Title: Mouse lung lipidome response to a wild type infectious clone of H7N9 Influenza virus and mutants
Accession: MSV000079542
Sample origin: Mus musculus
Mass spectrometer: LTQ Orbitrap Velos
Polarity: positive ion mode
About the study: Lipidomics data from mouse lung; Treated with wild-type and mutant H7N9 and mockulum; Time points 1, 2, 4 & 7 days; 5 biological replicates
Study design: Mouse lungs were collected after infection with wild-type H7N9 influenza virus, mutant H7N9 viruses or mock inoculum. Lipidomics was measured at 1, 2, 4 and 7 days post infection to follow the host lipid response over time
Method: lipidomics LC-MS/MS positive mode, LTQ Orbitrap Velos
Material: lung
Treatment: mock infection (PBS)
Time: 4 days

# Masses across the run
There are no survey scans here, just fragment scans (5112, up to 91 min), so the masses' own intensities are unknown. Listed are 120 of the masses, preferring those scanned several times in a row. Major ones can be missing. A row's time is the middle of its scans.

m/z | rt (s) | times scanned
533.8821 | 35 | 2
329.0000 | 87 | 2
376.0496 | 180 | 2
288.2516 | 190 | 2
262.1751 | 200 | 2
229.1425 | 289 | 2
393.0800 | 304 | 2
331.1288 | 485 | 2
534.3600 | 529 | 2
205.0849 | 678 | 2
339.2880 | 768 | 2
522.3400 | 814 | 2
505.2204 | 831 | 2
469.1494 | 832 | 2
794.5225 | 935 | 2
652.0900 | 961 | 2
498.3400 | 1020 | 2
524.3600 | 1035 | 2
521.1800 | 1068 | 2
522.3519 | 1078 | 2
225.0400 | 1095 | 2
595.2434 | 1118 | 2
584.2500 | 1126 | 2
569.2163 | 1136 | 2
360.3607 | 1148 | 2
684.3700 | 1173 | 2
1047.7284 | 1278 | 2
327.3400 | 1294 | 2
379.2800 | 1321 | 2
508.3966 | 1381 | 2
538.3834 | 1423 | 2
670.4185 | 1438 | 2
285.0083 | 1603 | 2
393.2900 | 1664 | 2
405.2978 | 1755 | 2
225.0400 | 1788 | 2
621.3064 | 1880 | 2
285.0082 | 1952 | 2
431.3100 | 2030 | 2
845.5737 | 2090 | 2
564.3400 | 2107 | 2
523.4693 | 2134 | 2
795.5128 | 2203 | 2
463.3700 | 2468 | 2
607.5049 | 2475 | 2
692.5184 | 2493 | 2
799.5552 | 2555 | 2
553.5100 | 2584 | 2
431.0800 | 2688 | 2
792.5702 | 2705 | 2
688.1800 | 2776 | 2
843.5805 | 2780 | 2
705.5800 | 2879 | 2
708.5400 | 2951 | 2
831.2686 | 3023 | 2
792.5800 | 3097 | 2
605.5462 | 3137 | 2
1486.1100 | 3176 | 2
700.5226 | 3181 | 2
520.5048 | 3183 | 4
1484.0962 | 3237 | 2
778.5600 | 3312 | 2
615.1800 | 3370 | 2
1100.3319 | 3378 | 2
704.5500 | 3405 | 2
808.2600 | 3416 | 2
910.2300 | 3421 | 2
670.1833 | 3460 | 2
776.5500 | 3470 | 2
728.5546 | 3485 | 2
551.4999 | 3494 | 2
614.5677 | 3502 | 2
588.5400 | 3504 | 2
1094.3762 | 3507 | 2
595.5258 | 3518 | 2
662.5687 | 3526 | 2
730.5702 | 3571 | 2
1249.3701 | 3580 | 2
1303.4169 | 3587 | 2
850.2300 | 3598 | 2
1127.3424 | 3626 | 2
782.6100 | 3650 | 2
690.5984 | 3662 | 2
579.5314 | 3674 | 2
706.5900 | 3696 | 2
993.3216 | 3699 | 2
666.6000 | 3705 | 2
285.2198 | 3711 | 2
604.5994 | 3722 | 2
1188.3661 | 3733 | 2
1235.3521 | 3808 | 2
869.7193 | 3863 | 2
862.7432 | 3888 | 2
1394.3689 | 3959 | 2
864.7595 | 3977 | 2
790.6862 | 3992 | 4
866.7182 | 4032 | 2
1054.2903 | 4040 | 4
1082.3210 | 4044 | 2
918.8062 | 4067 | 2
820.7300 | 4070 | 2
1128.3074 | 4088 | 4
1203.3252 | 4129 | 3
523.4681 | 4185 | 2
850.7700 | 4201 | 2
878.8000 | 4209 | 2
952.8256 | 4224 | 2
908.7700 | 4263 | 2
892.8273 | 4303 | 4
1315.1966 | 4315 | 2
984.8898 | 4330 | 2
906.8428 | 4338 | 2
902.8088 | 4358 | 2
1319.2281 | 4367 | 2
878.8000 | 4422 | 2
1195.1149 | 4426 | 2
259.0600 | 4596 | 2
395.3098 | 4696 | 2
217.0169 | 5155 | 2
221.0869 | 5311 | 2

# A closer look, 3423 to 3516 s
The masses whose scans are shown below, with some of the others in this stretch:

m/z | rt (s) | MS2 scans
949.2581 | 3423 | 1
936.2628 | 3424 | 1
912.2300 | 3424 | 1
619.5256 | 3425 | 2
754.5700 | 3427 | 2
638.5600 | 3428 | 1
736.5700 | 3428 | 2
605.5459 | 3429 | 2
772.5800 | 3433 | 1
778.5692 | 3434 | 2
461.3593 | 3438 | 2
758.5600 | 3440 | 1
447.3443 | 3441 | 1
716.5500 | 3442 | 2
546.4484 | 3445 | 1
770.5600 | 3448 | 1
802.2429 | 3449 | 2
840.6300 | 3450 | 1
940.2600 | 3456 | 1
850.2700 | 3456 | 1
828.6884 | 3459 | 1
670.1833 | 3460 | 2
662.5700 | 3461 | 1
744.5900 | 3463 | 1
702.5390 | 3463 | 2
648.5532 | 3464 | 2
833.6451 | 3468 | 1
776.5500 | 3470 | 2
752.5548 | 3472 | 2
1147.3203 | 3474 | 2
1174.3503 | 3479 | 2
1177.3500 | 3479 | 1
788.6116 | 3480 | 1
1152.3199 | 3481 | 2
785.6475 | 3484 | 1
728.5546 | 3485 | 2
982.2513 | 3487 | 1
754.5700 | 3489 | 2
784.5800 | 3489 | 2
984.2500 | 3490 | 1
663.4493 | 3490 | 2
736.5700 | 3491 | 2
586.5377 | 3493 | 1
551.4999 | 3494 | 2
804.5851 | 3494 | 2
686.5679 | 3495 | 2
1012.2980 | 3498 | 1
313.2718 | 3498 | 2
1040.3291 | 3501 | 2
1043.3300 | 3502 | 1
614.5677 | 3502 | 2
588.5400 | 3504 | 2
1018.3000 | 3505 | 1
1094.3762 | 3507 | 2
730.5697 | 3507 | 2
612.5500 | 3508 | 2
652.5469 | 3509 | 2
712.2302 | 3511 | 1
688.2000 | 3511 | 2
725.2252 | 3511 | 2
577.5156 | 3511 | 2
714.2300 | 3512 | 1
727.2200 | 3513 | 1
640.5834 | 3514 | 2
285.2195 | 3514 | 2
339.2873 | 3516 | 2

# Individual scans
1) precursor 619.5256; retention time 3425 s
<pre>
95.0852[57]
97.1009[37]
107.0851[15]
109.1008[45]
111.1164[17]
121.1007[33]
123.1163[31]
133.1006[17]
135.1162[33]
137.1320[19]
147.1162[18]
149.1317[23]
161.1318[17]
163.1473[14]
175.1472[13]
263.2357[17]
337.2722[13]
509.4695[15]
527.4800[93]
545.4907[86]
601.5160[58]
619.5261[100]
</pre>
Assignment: Likely formula C39H70O5 ([M+H]+, ion C39H71O5+).
Peak formulas, by exact mass:
- m/z 619.5261 precursor
- m/z 601.5160 C39H69O4+
- m/z 545.4907 C36H65O3+
- m/z 527.4800 C36H63O2+
- m/z 509.4695 C36H61O+
- m/z 337.2722 C21H37O3+
- m/z 263.2357 C18H31O+
- m/z 175.1472 C13H19+
- m/z 163.1473 C12H19+
- m/z 161.1318 C12H17+
- m/z 149.1317 C11H17+
- m/z 147.1162 C11H15+
- m/z 137.1320 C10H17+
- m/z 135.1162 C10H15+
- m/z 133.1006 C10H13+
- m/z 123.1163 C9H15+
- m/z 121.1007 C9H13+
- m/z 111.1164 C8H15+
- m/z 109.1008 C8H13+
- m/z 107.0851 C8H11+
- m/z 97.1009 C7H13+
- m/z 95.0852 C7H11+

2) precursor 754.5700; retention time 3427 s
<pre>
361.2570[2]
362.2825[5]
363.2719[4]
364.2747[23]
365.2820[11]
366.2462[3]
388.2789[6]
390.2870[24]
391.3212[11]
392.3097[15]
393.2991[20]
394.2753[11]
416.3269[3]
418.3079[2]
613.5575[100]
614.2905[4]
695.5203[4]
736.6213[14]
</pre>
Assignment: Tentative composition C43H81NO7P+.

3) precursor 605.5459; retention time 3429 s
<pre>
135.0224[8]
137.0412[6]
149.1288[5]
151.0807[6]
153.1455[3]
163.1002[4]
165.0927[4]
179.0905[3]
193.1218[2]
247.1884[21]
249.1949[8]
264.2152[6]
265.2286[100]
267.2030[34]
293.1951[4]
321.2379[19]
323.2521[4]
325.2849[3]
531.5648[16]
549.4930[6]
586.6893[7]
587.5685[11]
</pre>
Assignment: Composition C39H73O4+; not identified further. A better scan would help confirm this.

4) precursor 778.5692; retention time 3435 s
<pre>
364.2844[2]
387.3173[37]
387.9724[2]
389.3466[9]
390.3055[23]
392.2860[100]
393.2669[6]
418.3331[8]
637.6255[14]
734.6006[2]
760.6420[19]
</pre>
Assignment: Composition C45H81NO7P+; not identified further. A better scan would help confirm this.

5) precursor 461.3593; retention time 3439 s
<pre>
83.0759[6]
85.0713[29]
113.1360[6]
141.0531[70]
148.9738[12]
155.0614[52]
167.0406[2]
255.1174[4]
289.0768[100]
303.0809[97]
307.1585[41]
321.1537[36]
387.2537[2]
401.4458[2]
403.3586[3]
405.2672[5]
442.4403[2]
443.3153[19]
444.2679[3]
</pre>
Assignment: Tentative composition C29H49O4+. A better scan would help confirm this. Some main peaks are unassigned, so the spectrum may be mixed.

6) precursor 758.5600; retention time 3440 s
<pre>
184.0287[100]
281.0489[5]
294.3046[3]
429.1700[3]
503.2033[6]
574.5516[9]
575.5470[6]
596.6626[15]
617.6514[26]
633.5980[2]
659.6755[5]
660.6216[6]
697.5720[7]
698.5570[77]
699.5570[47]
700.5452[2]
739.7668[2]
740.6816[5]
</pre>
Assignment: Tentatively the lipid PC O-32:0;O (C40H82NO8P, [M+Na]+). This ion alone may not settle the call.

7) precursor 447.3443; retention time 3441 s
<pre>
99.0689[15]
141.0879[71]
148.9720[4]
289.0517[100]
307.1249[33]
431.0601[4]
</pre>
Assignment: Tentative composition C28H47O4+. Some main peaks are unassigned, so the spectrum may be mixed.

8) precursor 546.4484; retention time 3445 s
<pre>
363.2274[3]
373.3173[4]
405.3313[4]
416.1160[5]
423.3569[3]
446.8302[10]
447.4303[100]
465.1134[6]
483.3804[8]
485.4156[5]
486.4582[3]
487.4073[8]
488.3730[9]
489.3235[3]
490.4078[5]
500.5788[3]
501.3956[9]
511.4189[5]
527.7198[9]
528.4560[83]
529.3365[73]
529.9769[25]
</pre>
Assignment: Composition C34H60NO4+; not identified further. A better scan would help confirm this.

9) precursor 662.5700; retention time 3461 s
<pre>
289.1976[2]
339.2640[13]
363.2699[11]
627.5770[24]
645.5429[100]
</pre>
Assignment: Likely formula C41H72O5 ([M+NH4]+, ion C41H76NO5+). A better scan would help confirm this.
Peak formulas, by exact mass:
- m/z 645.5429 C41H73O5+

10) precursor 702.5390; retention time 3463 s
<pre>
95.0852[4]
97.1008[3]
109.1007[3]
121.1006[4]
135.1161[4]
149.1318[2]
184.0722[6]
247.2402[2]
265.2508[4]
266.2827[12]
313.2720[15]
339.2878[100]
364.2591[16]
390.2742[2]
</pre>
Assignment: Likely formula C39H76NO7P ([M+H]+, ion C39H77NO7P+). Likely class: Glycerophospholipids.
Peak formulas, by exact mass:
- m/z 364.2591 C18H39NO4P+
- m/z 339.2878 C21H39O3+
- m/z 313.2720 C19H37O3+
- m/z 266.2827 C18H36N+
- m/z 184.0722 C5H15NO4P+
- m/z 135.1161 C10H15+
- m/z 95.0852 C7H11+

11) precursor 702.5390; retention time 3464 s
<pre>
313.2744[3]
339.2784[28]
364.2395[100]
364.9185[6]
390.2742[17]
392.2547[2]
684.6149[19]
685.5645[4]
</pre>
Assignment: Likely the lipid PE O-34:2 (C39H76NO7P, [M+H]+).
Peak formulas, by exact mass:
- m/z 390.2742 C20H41NO4P+

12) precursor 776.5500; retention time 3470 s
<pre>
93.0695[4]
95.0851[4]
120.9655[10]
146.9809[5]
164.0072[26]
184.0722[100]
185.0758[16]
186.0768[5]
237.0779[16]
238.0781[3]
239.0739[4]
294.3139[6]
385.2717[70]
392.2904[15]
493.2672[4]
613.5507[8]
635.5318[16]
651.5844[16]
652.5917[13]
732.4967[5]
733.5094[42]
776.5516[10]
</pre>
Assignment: Composition C45H79NO7P+; not identified further. Likely class: Glycerophospholipids.
Peak formulas, by exact mass:
- m/z 776.5516 precursor
- m/z 732.4967 C42H71NO7P+
- m/z 613.5507 C41H73O3+
- m/z 392.2904 C20H43NO4P+
- m/z 294.3139 C20H40N+
- m/z 237.0779 C15H11NO2+•
- m/z 184.0722 C5H15NO4P+

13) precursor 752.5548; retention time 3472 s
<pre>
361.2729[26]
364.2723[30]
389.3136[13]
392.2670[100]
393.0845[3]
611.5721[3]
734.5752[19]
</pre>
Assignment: Tentative composition C43H79NO7P+. Likely class: Glycerophospholipids.
Peak formulas, by exact mass:
- m/z 361.2729 C23H37O3+

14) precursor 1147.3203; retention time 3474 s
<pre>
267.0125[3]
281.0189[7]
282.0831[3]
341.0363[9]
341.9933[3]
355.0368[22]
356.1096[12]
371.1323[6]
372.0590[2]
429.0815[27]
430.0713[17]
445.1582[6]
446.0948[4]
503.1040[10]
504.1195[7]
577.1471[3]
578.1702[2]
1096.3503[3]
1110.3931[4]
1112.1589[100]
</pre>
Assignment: Tentative composition C54H60NaO26+. Some main peaks are unassigned, so the spectrum may be mixed.

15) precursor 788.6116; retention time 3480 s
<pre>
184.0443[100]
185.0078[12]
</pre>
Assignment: Tentative composition C44H87NO8P+.

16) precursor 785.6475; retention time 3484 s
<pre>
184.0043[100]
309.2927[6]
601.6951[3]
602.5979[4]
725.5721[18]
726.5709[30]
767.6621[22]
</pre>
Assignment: Tentative composition C45H90N2O6P+. A better scan would help confirm this.

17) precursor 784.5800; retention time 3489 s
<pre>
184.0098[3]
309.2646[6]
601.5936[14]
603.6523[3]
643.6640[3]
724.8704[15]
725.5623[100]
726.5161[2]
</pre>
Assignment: Tentative composition C44H83NO8P+. A better scan would help confirm this. Some main peaks are unassigned, so the spectrum may be mixed.

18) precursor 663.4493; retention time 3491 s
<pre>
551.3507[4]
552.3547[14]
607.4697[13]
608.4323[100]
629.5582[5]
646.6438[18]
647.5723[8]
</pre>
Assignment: Tentatively Tris(2,4-di-tert-butylphenyl)phosphate, CC(C)(C)c1ccc(OP(=O)(Oc2ccc(C(C)(C)C)cc2C(C)(C)C)Oc2ccc(C(C)(C)C)cc2C(C)(C)C)c(C(C)(C)C)c1 (C42H63O4P, [M+H]+). A better scan would help confirm this.
Peak formulas, by exact mass:
- m/z 608.4323 C39H61O3P+•
Structure candidates for C42H63O4P [M+H]+, most likely first:
- 61% Tris(2,4-di-tert-butylphenyl)phosphate, CC(C)(C)c1ccc(OP(=O)(Oc2ccc(C(C)(C)C)cc2C(C)(C)C)Oc2ccc(C(C)(C)C)cc2C(C)(C)C)c(C(C)(C)C)c1
- 3% tris(3,5-ditert-butylphenyl) phosphate, CC(C)(C)c1cc(OP(=O)(Oc2cc(C(C)(C)C)cc(C(C)(C)C)c2)Oc2cc(C(C)(C)C)cc(C(C)(C)C)c2)cc(C(C)(C)C)c1
- 36% other

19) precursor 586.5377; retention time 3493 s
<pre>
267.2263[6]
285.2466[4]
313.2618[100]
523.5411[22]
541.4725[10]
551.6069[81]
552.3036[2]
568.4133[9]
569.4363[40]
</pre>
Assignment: Tentative composition C35H72NO5+.

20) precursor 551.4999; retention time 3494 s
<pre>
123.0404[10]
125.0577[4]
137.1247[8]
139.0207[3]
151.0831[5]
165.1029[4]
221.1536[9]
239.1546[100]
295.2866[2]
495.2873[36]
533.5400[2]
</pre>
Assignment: Composition C35H67O4+; not identified further. A better scan would help confirm this.

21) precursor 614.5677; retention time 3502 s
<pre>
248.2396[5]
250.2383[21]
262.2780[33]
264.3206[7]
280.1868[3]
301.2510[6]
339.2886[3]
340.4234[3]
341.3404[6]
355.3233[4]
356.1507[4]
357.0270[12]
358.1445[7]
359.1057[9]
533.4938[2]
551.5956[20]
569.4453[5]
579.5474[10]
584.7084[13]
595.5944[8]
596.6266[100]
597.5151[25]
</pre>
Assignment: Tentative composition C37H76NO5+. Some main peaks are unassigned, so the spectrum may be mixed.

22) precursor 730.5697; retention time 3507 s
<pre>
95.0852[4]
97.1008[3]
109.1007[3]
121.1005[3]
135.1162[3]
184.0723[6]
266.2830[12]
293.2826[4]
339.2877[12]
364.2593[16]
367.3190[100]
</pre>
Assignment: Composition C41H81NO7P+; not identified further. Likely class: Glycerophospholipids.
Peak formulas, by exact mass:
- m/z 367.3190 C23H43O3+
- m/z 364.2593 C18H39NO4P+
- m/z 339.2877 C21H39O3+
- m/z 266.2830 C18H36N+
- m/z 184.0723 C5H15NO4P+

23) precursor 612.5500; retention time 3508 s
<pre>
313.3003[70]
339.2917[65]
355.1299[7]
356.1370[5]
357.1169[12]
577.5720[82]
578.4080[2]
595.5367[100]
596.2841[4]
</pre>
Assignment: Composition C37H74NO5+; not identified further. A better scan would help confirm this. Some main peaks are unassigned, so the spectrum may be mixed.

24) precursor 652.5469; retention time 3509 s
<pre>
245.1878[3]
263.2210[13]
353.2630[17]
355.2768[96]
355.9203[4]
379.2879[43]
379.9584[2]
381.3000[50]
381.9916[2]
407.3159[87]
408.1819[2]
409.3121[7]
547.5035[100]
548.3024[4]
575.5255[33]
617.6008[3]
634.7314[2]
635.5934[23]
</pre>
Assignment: Composition C39H74NO6+; not identified further. Likely class: Glycerolipids.
Peak formulas, by exact mass:
- m/z 575.5255 C37H69NO3+•
- m/z 547.5035 C36H67O3+
- m/z 407.3159 C25H43O4+
- m/z 381.3000 C23H41O4+
- m/z 263.2210 C14H31O4+

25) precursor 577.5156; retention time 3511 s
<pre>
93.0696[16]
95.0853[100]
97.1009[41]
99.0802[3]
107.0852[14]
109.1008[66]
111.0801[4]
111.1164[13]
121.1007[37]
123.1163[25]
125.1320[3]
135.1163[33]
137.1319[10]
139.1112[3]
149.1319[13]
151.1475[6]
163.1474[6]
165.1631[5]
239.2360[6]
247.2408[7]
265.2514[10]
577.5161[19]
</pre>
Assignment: Composition C37H69O4+; not identified further. Likely class: Glycerolipids.
Peak formulas, by exact mass:
- m/z 577.5161 precursor
- m/z 265.2514 C18H33O+
- m/z 247.2408 C18H31+
- m/z 239.2360 C16H31O+
- m/z 165.1631 C12H21+
- m/z 163.1474 C12H19+
- m/z 151.1475 C11H19+
- m/z 149.1319 C11H17+
- m/z 137.1319 C10H17+
- m/z 135.1163 C10H15+
- m/z 123.1163 C9H15+
- m/z 121.1007 C9H13+
- m/z 111.1164 C8H15+
- m/z 111.0801 C7H11O+
- m/z 109.1008 C8H13+
- m/z 107.0852 C8H11+
- m/z 97.1009 C7H13+
- m/z 95.0853 C7H11+
- m/z 93.0696 C7H9+

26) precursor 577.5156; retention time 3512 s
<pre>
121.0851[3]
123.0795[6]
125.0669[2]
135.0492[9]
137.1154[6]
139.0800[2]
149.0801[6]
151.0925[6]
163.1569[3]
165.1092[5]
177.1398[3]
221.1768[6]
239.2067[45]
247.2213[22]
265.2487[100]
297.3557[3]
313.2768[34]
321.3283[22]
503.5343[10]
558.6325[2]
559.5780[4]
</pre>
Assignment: Composition C37H69O4+; not identified further. A better scan would help confirm this.

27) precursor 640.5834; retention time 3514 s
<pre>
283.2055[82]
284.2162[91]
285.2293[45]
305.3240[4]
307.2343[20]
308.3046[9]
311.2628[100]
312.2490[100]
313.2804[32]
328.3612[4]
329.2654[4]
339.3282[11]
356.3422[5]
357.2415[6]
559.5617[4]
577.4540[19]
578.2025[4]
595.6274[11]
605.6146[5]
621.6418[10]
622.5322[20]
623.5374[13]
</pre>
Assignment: Tentative composition C39H78NO5+.

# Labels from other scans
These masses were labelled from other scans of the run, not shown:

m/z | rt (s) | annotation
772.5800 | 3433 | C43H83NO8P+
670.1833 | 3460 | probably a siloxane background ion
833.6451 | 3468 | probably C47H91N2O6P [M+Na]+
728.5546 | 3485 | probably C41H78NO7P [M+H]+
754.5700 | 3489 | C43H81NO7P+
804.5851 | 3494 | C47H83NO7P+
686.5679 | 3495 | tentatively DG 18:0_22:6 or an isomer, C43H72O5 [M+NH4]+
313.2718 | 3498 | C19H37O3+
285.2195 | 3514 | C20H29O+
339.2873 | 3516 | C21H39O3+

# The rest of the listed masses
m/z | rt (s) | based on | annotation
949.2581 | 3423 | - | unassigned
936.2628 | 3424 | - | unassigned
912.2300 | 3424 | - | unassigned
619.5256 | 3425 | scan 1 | probably C39H70O5 [M+H]+
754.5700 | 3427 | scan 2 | tentatively C43H81NO7P+
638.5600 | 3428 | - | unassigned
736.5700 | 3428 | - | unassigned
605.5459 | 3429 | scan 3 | probably C39H73O4+
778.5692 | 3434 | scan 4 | probably C45H81NO7P+
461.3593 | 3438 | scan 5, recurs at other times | tentatively C29H49O4+ (the spectrum may be mixed) (perhaps background, or a peak's tail)
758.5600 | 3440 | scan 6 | tentatively PC O-32:0;O, C40H82NO8P [M+Na]+
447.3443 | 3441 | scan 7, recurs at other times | tentatively C28H47O4+ (the spectrum may be mixed) (perhaps background, or a peak's tail)
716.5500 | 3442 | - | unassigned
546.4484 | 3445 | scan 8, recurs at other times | probably C34H60NO4+ (perhaps background, or a peak's tail)
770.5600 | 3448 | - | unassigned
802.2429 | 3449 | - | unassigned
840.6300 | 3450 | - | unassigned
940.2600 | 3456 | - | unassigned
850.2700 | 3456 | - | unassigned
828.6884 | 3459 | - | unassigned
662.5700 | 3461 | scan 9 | probably C41H72O5 [M+NH4]+
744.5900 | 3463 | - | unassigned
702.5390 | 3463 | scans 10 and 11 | likely PE O-34:2, C39H76NO7P [M+H]+
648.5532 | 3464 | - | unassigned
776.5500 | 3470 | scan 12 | C45H79NO7P+
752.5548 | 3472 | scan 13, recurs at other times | tentatively C43H79NO7P+ (perhaps background, or a peak's tail)
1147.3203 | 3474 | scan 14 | tentatively C54H60NaO26+ (the spectrum may be mixed)
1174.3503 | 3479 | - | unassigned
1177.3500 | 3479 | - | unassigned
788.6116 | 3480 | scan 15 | tentatively C44H87NO8P+
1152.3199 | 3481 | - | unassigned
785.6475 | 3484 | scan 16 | tentatively C45H90N2O6P+
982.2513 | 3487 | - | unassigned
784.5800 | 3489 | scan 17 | tentatively C44H83NO8P+ (the spectrum may be mixed)
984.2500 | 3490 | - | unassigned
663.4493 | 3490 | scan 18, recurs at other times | tentatively Tris(2,4-di-tert-butylphenyl)phosphate, C42H63O4P [M+H]+, usually a lab contaminant (perhaps background, or a peak's tail)
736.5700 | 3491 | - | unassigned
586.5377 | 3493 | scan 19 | tentatively C35H72NO5+
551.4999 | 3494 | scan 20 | probably C35H67O4+
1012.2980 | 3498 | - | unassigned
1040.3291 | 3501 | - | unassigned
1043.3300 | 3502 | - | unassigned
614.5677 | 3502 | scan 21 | tentatively C37H76NO5+ (the spectrum may be mixed)
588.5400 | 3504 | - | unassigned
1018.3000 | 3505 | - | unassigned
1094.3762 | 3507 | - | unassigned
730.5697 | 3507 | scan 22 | C41H81NO7P+
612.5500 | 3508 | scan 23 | probably C37H74NO5+ (the spectrum may be mixed)
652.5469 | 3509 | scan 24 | C39H74NO6+
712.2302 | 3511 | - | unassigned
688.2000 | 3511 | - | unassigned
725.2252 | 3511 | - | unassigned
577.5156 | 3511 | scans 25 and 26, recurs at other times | C37H69O4+ (perhaps background, or a peak's tail)
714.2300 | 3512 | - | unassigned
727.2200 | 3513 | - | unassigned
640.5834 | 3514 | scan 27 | tentatively C39H78NO5+